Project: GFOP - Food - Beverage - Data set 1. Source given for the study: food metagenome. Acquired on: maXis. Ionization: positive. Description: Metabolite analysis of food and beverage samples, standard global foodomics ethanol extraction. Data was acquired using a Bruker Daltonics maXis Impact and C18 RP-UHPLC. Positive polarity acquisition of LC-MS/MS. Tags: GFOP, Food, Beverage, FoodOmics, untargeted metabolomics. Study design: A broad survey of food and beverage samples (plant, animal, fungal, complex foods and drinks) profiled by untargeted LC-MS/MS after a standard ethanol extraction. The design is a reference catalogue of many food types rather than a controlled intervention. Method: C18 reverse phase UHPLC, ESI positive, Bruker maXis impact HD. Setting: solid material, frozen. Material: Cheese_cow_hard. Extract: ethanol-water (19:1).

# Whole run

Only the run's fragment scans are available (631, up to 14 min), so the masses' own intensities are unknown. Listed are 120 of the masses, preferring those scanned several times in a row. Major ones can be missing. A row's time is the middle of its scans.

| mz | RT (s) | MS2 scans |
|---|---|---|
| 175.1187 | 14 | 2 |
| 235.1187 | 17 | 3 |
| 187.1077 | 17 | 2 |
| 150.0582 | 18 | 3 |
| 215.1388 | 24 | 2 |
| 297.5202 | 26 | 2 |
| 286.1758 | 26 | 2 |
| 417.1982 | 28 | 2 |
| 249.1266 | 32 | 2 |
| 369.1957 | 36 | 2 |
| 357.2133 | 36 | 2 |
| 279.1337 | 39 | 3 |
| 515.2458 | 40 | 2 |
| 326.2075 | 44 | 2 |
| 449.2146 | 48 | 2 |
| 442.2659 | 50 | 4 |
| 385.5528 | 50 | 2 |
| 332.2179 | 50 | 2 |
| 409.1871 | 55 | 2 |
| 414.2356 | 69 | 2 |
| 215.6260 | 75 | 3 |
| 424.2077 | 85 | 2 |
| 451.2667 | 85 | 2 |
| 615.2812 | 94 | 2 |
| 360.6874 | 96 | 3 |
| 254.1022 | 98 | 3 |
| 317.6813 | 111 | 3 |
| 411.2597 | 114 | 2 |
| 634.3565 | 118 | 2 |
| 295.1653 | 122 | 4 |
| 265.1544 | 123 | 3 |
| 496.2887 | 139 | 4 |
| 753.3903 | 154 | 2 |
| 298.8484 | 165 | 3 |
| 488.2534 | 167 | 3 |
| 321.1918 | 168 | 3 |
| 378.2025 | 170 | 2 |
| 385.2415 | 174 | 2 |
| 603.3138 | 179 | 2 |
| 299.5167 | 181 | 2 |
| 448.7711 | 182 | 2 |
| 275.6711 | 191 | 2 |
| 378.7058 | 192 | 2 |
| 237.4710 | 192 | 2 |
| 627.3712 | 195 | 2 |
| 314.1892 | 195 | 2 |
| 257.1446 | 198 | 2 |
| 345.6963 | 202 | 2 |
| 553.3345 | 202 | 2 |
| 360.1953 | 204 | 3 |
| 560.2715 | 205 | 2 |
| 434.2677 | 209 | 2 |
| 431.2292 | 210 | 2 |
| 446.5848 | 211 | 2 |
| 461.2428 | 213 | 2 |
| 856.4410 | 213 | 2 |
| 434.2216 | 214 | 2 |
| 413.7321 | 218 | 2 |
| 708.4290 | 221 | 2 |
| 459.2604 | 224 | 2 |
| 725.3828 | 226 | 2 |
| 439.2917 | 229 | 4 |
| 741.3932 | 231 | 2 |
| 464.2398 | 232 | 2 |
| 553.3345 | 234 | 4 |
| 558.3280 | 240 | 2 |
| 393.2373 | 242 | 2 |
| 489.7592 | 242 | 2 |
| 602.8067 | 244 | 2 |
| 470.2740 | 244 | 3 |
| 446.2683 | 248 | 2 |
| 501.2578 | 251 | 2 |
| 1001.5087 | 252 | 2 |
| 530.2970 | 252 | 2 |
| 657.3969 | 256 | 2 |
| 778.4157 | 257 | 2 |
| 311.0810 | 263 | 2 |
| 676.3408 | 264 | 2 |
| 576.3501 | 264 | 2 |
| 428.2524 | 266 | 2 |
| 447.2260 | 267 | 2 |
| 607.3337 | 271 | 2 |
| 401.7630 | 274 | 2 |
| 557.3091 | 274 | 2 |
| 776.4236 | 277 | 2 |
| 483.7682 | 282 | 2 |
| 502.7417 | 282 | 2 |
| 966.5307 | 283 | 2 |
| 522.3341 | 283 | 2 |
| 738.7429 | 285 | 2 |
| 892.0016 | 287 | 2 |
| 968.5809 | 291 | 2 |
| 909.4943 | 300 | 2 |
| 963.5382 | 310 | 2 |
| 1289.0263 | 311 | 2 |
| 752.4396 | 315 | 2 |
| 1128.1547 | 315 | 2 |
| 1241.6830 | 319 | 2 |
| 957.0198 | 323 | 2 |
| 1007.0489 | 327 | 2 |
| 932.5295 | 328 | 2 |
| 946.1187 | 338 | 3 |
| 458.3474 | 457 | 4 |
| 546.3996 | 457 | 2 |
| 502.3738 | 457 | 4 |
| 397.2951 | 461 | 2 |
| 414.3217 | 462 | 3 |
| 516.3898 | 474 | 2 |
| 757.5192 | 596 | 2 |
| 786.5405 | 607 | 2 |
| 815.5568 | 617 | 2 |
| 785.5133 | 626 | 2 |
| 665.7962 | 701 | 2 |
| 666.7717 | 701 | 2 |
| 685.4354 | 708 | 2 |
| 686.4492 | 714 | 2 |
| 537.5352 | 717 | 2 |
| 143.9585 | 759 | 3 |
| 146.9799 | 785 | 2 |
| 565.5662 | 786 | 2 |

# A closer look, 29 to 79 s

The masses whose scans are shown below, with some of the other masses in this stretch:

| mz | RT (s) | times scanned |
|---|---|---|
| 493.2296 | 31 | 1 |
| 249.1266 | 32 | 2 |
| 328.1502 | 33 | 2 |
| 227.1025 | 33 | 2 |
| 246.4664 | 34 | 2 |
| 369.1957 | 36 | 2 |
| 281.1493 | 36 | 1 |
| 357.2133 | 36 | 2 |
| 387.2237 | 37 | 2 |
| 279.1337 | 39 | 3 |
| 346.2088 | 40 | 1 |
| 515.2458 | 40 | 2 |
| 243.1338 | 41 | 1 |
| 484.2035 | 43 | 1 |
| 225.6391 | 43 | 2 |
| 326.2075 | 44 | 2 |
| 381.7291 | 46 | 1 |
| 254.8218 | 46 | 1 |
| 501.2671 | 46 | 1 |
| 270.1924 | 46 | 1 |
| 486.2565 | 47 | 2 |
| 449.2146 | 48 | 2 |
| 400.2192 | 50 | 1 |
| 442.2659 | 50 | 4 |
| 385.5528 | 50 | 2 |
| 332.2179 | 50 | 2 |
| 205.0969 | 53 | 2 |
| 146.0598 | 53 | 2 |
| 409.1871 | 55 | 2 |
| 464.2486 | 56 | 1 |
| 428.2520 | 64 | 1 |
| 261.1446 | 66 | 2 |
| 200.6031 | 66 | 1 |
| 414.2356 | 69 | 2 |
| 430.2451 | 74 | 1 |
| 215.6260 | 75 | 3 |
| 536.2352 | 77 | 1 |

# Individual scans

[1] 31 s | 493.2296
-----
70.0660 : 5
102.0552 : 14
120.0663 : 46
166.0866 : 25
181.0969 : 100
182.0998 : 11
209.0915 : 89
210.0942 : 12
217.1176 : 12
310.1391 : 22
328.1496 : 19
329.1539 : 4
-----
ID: Assigned product ions: 209.0915 C10H13N2O3+, 181.0969 C9H13N2O2+, 120.0663 C4H10NO3+. Ion C23H33N4O8+, likely [M+H]+ of C23H32N4O8; structure open. Estimated probability 0.79.

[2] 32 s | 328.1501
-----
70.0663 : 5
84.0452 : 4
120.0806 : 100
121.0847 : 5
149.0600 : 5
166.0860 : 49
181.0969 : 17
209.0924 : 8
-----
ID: Tentative composition C14H22N3O6+. Estimated probability 0.74. Class: Carboxylic acids and derivatives.

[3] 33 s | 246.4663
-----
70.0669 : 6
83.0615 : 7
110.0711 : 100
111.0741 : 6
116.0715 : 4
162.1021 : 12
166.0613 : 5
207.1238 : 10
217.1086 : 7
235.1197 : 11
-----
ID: Formula: undetermined. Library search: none.

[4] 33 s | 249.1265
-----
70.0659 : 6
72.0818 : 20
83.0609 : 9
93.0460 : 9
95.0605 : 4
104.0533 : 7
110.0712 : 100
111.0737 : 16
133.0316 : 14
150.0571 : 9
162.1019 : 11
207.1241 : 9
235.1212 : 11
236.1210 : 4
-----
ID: Tentative composition C10H21N2O3S+. The call may need more than this one scan.

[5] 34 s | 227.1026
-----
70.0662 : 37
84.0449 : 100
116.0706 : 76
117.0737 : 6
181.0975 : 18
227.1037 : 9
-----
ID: The precursor loses CH2O2 (formic acid (or H2O + CO)) to 181.0975. Putatively PyroGlu-Pro (C10H14N2O4, [M+H]+): O=C1CCC(C(=O)N2CCCC2C(=O)O)N1. Compound class: Carboxylic acids and derivatives.

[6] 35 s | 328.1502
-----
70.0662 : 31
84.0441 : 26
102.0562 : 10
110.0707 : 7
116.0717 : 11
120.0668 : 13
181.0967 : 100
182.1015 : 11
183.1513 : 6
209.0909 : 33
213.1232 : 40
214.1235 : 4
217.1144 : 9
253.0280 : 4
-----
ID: Ion C14H22N3O6+, likely [M+H]+ of C14H21N3O6; structure open. Estimated probability 0.91.
Candidates for C14H21N3O6 [M+H]+, with the chance of each: 0.11 O=C1CCC(C(=O)N2CCCC2C(=O)NC(CCO)C(=O)O)N1 (in silico); 0.03 CC(O)C(NC(=O)C1CCCN1C(=O)C1CCC(=O)N1)C(=O)O (in silico); 0.86 not listed

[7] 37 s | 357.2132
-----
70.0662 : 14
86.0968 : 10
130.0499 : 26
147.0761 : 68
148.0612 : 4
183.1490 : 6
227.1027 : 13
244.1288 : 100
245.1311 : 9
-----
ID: Fragments: 244.1288 C10H18N3O4+, 227.1027 C10H15N2O4+, 183.1490 C10H19N2O+, 147.0761 C5H11N2O3+, 130.0499 C5H8NO3+, 86.0968 C5H12N+. [M+H]+ of C16H28N4O5; a weak lead is Ile-Pro-Gln, CCC(C)C(N)C(=O)N1CCCC1C(=O)NC(CCC(N)=O)C(=O)O or something close to it. Estimated probability 0.53.
Candidates for C16H28N4O5 [M+H]+, with the chance of each: 0.38 Ile-Pro-Gln, CCC(C)C(N)C(=O)N1CCCC1C(=O)NC(CCC(N)=O)C(=O)O; 0.20 Leu-Pro-Gln, CC(C)CC(N)C(=O)N1CCCC1C(=O)NC(CCC(N)=O)C(=O)O; 0.42 not listed

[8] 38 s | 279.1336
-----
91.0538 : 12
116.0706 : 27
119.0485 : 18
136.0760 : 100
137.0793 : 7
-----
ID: Diagnostic: 136.0760 tyrosine immonium. [M+H]+ of tyrosyl-proline (C14H18N2O4); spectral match. NC(Cc1ccc(O)cc1)C(=O)N1CCCC1C(=O)O. (Organic acids and derivatives > Carboxylic acids and derivatives)

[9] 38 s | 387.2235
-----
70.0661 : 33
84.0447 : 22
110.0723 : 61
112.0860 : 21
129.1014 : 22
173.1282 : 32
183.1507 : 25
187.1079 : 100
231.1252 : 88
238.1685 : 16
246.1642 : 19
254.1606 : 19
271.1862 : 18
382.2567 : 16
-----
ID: Ion C17H31N4O6+, likely [M+H]+ of C17H30N4O6; structure open. Estimated probability 0.89.

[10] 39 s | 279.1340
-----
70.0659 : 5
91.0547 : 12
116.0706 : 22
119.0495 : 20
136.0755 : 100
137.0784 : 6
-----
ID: [M+H]+ of tyrosyl-proline (C14H18N2O4); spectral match. NC(Cc1ccc(O)cc1)C(=O)N1CCCC1C(=O)O. Class: Carboxylic acids and derivatives.

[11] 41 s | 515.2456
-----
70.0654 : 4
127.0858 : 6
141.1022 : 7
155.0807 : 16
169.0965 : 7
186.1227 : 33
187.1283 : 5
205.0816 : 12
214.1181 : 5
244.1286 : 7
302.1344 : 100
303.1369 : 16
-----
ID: Ion C21H35N6O9+, likely [M+H]+ of C21H34N6O9; structure open. Estimated probability 0.99. Class: Carboxylic acids and derivatives.
Candidates for C21H34N6O9 [M+H]+, with the chance of each: 0.21 CC(C)C(NC(=O)C(N)CC(N)=O)C(=O)N1CCCC1C(=O)NCC(=O)NC(CCC(=O)O)C(=O)O (in silico); 0.79 not listed

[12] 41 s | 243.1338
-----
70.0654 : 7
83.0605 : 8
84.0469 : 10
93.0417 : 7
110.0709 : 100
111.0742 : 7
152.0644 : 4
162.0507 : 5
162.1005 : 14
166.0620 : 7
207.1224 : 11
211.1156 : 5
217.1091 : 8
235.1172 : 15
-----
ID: Ion formula C11H19N2O4+; adduct and structure open. Another ion of the same compound would help confirm this. Much of the strong signal is not assigned to this ion.

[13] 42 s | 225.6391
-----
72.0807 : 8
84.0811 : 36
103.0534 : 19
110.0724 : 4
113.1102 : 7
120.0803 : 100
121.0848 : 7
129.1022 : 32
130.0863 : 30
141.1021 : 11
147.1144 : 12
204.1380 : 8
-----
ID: Formula: undetermined. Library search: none.

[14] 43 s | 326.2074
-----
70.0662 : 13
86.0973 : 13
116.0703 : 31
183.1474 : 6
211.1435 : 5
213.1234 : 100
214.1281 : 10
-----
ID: [M+H]+ of C16H27N3O4; a weak lead is Ile-Pro-Pro, CCC(C)C(N)C(=O)N1CCCC1C(=O)N1CCCC1C(=O)O or something close to it. Estimated probability 0.52. Class: Polypeptides.
Candidates for C16H27N3O4 [M+H]+, with the chance of each: 0.34 Ile-Pro-Pro, CCC(C)C(N)C(=O)N1CCCC1C(=O)N1CCCC1C(=O)O; 0.30 Leu-Pro-Pro, CC(C)CC(N)C(=O)N1CCCC1C(=O)N1CCCC1C(=O)O; 0.36 not listed

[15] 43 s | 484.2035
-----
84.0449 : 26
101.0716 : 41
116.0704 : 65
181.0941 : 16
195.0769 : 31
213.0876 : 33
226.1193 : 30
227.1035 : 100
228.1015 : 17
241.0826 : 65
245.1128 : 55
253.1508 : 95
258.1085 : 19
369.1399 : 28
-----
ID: Ion C20H30N5O9+, likely [M+H]+ of C20H29N5O9; structure open. Estimated probability 0.83.
Candidates for C20H29N5O9 [M+H]+, with the chance of each: 0.12 NC(=O)CCC(NC(=O)C(CCC(=O)O)NC(=O)C1CCC(=O)N1)C(=O)N1CCCC1C(=O)O (in silico); 0.88 not listed

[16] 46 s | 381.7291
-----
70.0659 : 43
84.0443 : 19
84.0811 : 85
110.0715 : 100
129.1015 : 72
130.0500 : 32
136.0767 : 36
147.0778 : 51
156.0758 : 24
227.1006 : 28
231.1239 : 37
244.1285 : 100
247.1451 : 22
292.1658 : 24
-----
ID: Fragments with one fitting formula: 130.0500 C5H8NO3+, 110.0715 C5H8N3+, 84.0811 C5H10N+, 84.0443 C4H6NO+. Commonly read as 110.0715 (histidine immonium), 84.0811 (lysine or pipecolate immonium), 84.0443 (glutamate or glutamine fragment), though other structures fit. Formula: undetermined. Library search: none.

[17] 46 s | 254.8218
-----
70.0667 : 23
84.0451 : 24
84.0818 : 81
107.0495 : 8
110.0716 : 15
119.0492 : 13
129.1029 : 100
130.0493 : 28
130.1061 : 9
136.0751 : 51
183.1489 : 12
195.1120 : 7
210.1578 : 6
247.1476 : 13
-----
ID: Formula: undetermined. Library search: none.

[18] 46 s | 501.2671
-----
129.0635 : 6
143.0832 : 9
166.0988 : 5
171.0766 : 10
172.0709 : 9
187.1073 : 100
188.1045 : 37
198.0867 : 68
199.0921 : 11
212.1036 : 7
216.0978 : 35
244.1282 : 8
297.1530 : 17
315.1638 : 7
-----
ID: Tentative composition C21H37N6O8+. Estimated probability 0.55.

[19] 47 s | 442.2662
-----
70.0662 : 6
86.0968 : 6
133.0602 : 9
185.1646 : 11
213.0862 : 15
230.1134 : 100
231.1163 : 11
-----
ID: Fragment formulas: 230.1134 C9H16N3O4+, 213.0862 C9H13N2O4+, 185.1646 C10H21N2O+. Ion C20H36N5O6+, likely [M+H]+ of C20H35N5O6; structure open. Estimated probability 0.99.
Candidates for C20H35N5O6 [M+H]+, with the chance of each: 0.10 CCC(C)C(N)C(=O)NC(C(=O)N1CCCC1C(=O)NC(CC(N)=O)C(=O)O)C(C)C (in silico); 0.07 CC(C)CC(N)C(=O)NC(C(=O)N1CCCC1C(=O)NC(CC(N)=O)C(=O)O)C(C)C (in silico); 0.83 not listed

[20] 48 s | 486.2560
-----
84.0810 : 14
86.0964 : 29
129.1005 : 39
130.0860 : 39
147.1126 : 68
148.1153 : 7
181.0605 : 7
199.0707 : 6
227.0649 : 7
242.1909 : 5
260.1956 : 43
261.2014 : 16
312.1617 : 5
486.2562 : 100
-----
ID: Ion formula C21H36N5O8+; adduct and structure open. Estimated probability 0.92. Class: Polypeptides.
Candidates for C21H35N5O8 [M+H]+, with the chance of each: 0.12 CC(C)CC(NC(=O)C(CC(=O)O)NC(=O)C1CCC(=O)N1)C(=O)NC(CCCCN)C(=O)O (in silico); 0.03 CCC(C)C(NC(=O)C(CC(=O)O)NC(=O)C1CCC(=O)N1)C(=O)NC(CCCCN)C(=O)O (in silico); 0.85 not listed

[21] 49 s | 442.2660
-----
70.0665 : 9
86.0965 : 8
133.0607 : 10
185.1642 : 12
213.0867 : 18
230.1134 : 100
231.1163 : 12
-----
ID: Ion C20H36N5O6+, likely [M+H]+ of C20H35N5O6; structure open. Estimated probability 0.99.
Candidates for C20H35N5O6 [M+H]+, with the chance of each: 0.10 CCC(C)C(N)C(=O)NC(C(=O)N1CCCC1C(=O)NC(CC(N)=O)C(=O)O)C(C)C (in silico); 0.07 CC(C)CC(N)C(=O)NC(C(=O)N1CCCC1C(=O)NC(CC(N)=O)C(=O)O)C(C)C (in silico); 0.83 not listed

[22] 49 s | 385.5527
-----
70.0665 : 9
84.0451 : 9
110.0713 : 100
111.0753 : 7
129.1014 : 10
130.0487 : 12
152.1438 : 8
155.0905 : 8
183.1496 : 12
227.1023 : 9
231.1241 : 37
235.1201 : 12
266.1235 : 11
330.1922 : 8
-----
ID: Fragments with one fitting formula: 152.1438 C10H18N+, 110.0713 C5H8N3+. Commonly read as 110.0713 (histidine immonium), though other structures fit. Formula: undetermined. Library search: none.

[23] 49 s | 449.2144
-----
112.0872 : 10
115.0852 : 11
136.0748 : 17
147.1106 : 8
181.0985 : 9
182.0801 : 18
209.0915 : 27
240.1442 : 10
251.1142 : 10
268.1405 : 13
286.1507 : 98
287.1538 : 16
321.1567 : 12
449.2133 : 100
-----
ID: Peaks explained: 286.1507 C11H20N5O4+, 268.1405 C11H18N5O3+, 251.1142 C11H15N4O3+, 240.1442 C9H22NO6+, 209.0915 C10H13N2O3+, 136.0748 C8H10NO+. Ion C20H29N6O6+, likely [M+H]+ of C20H28N6O6; structure open. Estimated probability 0.96. Class: Polypeptides.

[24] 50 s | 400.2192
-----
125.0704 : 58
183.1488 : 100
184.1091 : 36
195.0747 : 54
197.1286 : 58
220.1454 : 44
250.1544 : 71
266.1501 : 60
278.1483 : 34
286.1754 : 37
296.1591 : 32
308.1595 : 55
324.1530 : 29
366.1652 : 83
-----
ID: Tentative composition C17H30N5O6+. The call may need more than this one scan. Estimated probability 0.56.

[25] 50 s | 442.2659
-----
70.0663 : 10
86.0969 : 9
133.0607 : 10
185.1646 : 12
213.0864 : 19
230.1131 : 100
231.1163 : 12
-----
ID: Peaks explained: 230.1131 C9H16N3O4+, 213.0864 C9H13N2O4+, 185.1646 C10H21N2O+, 133.0607 C4H9N2O3+. Ion C20H36N5O6+, likely [M+H]+ of C20H35N5O6; structure open. Estimated probability 0.99.
Candidates for C20H35N5O6 [M+H]+, with the chance of each: 0.10 CCC(C)C(N)C(=O)NC(C(=O)N1CCCC1C(=O)NC(CC(N)=O)C(=O)O)C(C)C (in silico); 0.07 CC(C)CC(N)C(=O)NC(C(=O)N1CCCC1C(=O)NC(CC(N)=O)C(=O)O)C(C)C (in silico); 0.83 not listed

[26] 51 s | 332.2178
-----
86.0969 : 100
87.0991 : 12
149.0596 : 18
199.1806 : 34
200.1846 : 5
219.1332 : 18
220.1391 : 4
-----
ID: Peaks explained: 199.1806 C11H23N2O+, 149.0596 C9H9O2+, 86.0969 C5H12N+. Ion C15H30N3O5+, likely [M+H]+ of C15H29N3O5; structure open. Estimated probability 0.96.

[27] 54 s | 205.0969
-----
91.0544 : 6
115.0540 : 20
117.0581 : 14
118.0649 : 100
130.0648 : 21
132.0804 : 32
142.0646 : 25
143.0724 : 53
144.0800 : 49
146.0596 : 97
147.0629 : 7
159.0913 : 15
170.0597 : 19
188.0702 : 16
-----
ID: Fragments: 146.0596 C9H8NO+, 144.0800 C10H10N+, 132.0804 C9H10N+, 118.0649 C8H8N+. C11H12N2O2, seen as [M+H]+. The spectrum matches Tryptophan, NC(Cc1c[nH]c2ccccc12)C(=O)O (MSI level 2). Compound class: Organoheterocyclic compounds / Indoles and derivatives.

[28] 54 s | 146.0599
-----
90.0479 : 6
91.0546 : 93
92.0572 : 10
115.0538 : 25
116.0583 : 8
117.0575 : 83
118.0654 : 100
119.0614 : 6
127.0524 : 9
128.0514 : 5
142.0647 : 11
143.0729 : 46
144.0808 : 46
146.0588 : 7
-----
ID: Fragments: 118.0654 C8H8N+, 91.0546 C7H7+. Ion formula C9H8NO+; adduct and structure open. Estimated probability 1.00. Class: Indoles and derivatives. May be an in-source fragment.

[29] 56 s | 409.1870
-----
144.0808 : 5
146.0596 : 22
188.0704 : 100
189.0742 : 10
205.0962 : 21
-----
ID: Appears at about the same time as scan 27, and together they fit one molecule, C11H12N2O2, as [M+H]+ there and [2M+H]+ here. The ion is then C22H25N4O4+.

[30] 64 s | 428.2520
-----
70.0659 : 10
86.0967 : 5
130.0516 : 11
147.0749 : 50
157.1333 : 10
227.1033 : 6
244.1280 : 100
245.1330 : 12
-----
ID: Peaks explained: 157.1333 C8H17N2O+, 70.0659 C4H8N+. Ion C19H34N5O6+, likely [M+H]+ of C19H33N5O6; structure open.

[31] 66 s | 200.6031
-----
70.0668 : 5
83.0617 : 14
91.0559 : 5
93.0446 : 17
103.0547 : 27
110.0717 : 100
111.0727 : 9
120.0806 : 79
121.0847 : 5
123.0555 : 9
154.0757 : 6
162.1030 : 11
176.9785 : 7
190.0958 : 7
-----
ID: Formula: undetermined. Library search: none.

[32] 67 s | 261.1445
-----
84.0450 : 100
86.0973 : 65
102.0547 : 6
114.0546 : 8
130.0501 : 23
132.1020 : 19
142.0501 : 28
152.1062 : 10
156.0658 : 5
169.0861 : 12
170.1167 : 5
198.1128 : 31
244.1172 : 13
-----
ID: gamma-Glutamylleucine, CC(C)CC(NC(=O)CCC(N)C(=O)O)C(=O)O or a close isomer (C11H20N2O5, [M+H]+). Estimated probability 0.91. Class: Carboxylic acids and derivatives.
Candidates for C11H20N2O5 [M+H]+, with the chance of each: 0.48 gamma-Glutamylleucine, CC(C)CC(NC(=O)CCC(N)C(=O)O)C(=O)O; 0.05 gamma-Glu-Ile, CCC(C)C(NC(=O)CCC(N)C(=O)O)C(=O)O; 0.04 CC(C)CC(NC(CCC(N)=O)C(=O)O)C(=O)O; 0.03 Glu-Leu, CC(C)CC(NC(=O)C(N)CCC(=O)O)C(=O)O; 0.40 not listed

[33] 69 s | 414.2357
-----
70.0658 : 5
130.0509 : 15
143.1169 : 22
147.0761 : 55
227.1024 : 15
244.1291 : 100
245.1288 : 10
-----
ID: Ion C18H32N5O6+, likely [M+H]+ of C18H31N5O6; structure open. Estimated probability 0.97. Class: Polypeptides.
Candidates for C18H31N5O6 [M+H]+, with the chance of each: 0.06 CC(C)CC(NC(=O)CN)C(=O)N1CCCC1C(=O)NC(CCC(N)=O)C(=O)O (in silico); 0.05 CCC(C)C(NC(=O)CN)C(=O)N1CCCC1C(=O)NC(CCC(N)=O)C(=O)O (in silico); 0.89 not listed

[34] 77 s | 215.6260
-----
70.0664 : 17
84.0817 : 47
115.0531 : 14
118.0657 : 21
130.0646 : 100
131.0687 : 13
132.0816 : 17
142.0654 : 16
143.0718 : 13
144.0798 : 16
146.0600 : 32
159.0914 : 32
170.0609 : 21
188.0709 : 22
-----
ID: Formula: undetermined. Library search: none.

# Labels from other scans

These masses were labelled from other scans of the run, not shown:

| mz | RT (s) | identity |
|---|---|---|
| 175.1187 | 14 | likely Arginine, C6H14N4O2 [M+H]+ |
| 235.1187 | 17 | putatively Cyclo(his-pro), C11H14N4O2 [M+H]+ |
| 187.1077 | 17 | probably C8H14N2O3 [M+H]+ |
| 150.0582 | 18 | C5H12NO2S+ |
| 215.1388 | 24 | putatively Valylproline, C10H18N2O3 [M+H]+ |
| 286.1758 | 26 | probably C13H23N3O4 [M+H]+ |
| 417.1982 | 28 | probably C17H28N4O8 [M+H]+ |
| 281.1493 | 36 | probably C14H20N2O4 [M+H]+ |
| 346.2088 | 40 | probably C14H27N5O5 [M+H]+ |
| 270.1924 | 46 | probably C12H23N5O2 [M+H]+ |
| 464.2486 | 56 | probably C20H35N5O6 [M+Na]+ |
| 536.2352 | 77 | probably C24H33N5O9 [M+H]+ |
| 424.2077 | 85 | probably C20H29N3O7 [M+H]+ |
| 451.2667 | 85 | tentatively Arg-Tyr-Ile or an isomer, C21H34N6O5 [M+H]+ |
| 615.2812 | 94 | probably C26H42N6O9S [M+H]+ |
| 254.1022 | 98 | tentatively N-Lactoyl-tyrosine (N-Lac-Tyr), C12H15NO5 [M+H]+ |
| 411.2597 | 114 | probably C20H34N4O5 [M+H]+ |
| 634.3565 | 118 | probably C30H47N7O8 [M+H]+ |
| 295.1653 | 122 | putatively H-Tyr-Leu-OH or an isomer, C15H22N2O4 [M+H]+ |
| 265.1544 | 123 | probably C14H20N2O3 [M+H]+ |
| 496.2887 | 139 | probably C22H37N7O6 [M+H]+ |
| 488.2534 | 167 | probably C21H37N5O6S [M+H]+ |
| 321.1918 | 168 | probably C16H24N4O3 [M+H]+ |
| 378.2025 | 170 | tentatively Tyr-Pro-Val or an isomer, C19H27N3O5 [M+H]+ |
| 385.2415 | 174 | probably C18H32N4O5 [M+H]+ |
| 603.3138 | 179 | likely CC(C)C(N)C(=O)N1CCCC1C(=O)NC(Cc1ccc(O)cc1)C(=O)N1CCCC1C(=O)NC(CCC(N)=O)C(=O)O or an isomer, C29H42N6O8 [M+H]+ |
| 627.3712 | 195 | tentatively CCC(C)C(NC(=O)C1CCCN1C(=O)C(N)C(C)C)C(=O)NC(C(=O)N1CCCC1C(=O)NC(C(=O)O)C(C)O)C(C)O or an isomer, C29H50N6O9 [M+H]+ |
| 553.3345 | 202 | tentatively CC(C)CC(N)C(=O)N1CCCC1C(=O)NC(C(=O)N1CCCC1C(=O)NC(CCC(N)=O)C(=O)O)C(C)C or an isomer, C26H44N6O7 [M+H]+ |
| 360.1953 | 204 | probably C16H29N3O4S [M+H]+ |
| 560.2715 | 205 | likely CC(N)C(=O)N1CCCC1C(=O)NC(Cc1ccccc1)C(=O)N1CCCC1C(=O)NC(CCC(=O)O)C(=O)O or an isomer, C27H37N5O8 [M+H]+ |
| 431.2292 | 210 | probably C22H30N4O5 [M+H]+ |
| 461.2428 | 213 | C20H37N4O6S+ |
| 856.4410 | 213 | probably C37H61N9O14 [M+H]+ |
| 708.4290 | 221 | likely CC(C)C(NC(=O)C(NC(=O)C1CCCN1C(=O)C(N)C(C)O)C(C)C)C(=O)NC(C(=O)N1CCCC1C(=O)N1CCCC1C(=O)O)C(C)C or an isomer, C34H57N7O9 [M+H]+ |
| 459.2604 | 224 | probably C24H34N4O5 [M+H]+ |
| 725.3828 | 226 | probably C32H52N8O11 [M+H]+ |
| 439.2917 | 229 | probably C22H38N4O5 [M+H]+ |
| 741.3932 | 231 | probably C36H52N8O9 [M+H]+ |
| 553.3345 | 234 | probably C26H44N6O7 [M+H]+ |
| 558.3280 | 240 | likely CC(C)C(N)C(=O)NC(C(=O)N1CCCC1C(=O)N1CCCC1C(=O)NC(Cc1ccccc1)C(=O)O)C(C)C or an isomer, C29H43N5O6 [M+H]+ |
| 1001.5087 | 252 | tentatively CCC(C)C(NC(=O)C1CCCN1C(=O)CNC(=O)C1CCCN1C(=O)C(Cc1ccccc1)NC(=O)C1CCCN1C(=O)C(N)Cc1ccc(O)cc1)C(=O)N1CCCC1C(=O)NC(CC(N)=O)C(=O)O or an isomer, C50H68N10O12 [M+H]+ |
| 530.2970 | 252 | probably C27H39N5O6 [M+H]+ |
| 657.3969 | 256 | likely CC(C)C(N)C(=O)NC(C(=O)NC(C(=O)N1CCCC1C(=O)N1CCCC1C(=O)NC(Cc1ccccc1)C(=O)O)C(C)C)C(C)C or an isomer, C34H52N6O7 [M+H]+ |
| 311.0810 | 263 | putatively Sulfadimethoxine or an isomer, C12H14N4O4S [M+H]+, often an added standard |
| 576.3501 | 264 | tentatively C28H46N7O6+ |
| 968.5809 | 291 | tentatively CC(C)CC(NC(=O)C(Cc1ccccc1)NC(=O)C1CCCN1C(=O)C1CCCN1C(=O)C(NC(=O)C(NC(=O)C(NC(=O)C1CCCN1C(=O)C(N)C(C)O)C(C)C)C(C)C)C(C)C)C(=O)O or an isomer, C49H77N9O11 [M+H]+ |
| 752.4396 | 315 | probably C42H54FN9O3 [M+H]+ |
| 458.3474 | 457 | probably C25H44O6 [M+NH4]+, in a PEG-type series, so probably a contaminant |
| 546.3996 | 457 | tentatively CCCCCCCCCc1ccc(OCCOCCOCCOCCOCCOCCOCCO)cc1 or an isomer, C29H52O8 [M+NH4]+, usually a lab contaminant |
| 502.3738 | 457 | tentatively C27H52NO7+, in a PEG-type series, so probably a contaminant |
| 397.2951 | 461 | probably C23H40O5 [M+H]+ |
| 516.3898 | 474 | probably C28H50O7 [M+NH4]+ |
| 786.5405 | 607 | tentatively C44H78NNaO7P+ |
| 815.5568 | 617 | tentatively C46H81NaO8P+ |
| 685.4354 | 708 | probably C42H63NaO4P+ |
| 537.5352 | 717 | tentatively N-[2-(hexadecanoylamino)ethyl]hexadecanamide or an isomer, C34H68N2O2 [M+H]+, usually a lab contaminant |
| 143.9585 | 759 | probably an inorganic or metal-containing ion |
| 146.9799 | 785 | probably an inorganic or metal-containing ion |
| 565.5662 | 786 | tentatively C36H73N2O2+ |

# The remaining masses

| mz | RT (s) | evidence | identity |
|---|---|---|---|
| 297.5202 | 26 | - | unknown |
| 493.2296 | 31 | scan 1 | probably C23H32N4O8 [M+H]+ |
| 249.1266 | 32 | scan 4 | tentatively C10H21N2O3S+ |
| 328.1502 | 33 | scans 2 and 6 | probably C14H21N3O6 [M+H]+ |
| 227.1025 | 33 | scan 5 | putatively PyroGlu-Pro, C10H14N2O4 [M+H]+ |
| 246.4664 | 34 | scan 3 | unknown |
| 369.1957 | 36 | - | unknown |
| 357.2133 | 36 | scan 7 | tentatively Ile-Pro-Gln or an isomer, C16H28N4O5 [M+H]+ |
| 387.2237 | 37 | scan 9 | probably C17H30N4O6 [M+H]+ |
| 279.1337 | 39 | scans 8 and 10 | putatively tyrosyl-proline, C14H18N2O4 [M+H]+ |
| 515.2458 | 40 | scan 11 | probably C21H34N6O9 [M+H]+ |
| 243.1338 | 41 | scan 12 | probably C11H19N2O4+ (the spectrum may be mixed) |
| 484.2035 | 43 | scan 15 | probably C20H29N5O9 [M+H]+ |
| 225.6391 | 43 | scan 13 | unknown |
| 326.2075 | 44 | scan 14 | tentatively Ile-Pro-Pro or an isomer, C16H27N3O4 [M+H]+ |
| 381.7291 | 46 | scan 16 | unknown |
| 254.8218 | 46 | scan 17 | unknown |
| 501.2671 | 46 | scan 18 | tentatively C21H37N6O8+ |
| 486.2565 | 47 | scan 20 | C21H36N5O8+ |
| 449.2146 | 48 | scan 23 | probably C20H28N6O6 [M+H]+ |
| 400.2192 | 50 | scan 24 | tentatively C17H30N5O6+ |
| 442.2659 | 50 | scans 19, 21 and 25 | probably C20H35N5O6 [M+H]+ |
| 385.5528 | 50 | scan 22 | unknown |
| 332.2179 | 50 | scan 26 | probably C15H29N3O5 [M+H]+ |
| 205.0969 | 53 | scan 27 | putatively Tryptophan, C11H12N2O2 [M+H]+ |
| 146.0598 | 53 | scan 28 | C9H8NO+ |
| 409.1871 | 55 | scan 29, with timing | probably [2M+H]+ of the molecule that gives 205.0969 (putatively Tryptophan) |
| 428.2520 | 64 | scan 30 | probably C19H33N5O6 [M+H]+ |
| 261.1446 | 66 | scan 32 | gamma-Glutamylleucine or an isomer, C11H20N2O5 [M+H]+ |
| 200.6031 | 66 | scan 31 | unknown |
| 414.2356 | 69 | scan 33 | probably C18H31N5O6 [M+H]+ |
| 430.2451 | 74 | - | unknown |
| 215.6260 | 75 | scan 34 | unknown |
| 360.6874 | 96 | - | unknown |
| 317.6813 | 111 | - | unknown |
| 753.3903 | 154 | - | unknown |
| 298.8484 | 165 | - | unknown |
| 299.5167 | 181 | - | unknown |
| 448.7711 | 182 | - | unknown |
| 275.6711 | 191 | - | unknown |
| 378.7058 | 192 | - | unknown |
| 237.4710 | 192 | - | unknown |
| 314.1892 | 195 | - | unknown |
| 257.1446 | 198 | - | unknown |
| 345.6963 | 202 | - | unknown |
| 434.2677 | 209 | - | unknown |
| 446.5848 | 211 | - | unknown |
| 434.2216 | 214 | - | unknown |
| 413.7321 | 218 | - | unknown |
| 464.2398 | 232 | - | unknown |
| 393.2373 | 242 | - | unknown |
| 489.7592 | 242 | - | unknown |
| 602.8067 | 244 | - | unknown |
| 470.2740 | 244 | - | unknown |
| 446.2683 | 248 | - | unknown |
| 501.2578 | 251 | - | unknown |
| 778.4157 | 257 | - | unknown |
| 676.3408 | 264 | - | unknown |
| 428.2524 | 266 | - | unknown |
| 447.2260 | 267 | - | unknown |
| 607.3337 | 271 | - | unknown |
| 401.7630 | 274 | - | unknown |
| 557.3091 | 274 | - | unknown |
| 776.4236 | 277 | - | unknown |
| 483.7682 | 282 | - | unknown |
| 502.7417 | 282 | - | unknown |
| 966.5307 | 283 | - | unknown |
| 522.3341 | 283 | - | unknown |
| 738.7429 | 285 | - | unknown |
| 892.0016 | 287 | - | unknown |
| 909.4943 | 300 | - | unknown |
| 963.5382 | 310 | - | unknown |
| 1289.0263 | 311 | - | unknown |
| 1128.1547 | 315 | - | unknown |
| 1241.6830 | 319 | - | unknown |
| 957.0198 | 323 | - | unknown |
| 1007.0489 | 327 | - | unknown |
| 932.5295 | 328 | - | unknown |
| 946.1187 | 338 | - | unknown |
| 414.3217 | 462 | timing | probably [M+NH4]+ of the molecule that gives 397.2951 (C23H40O5) |
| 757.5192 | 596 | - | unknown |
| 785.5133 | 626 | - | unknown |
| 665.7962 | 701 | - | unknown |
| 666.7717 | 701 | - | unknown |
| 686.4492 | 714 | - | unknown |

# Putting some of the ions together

- At 53 s, 2 masses probably come from one molecule, putatively Tryptophan (C11H12N2O2): 205.0969 [M+H]+ and 409.1871 [2M+H]+.
- At 461 s, 2 masses probably come from one molecule, C23H40O5: 397.2951 [M+H]+ and 414.3217 [M+NH4]+.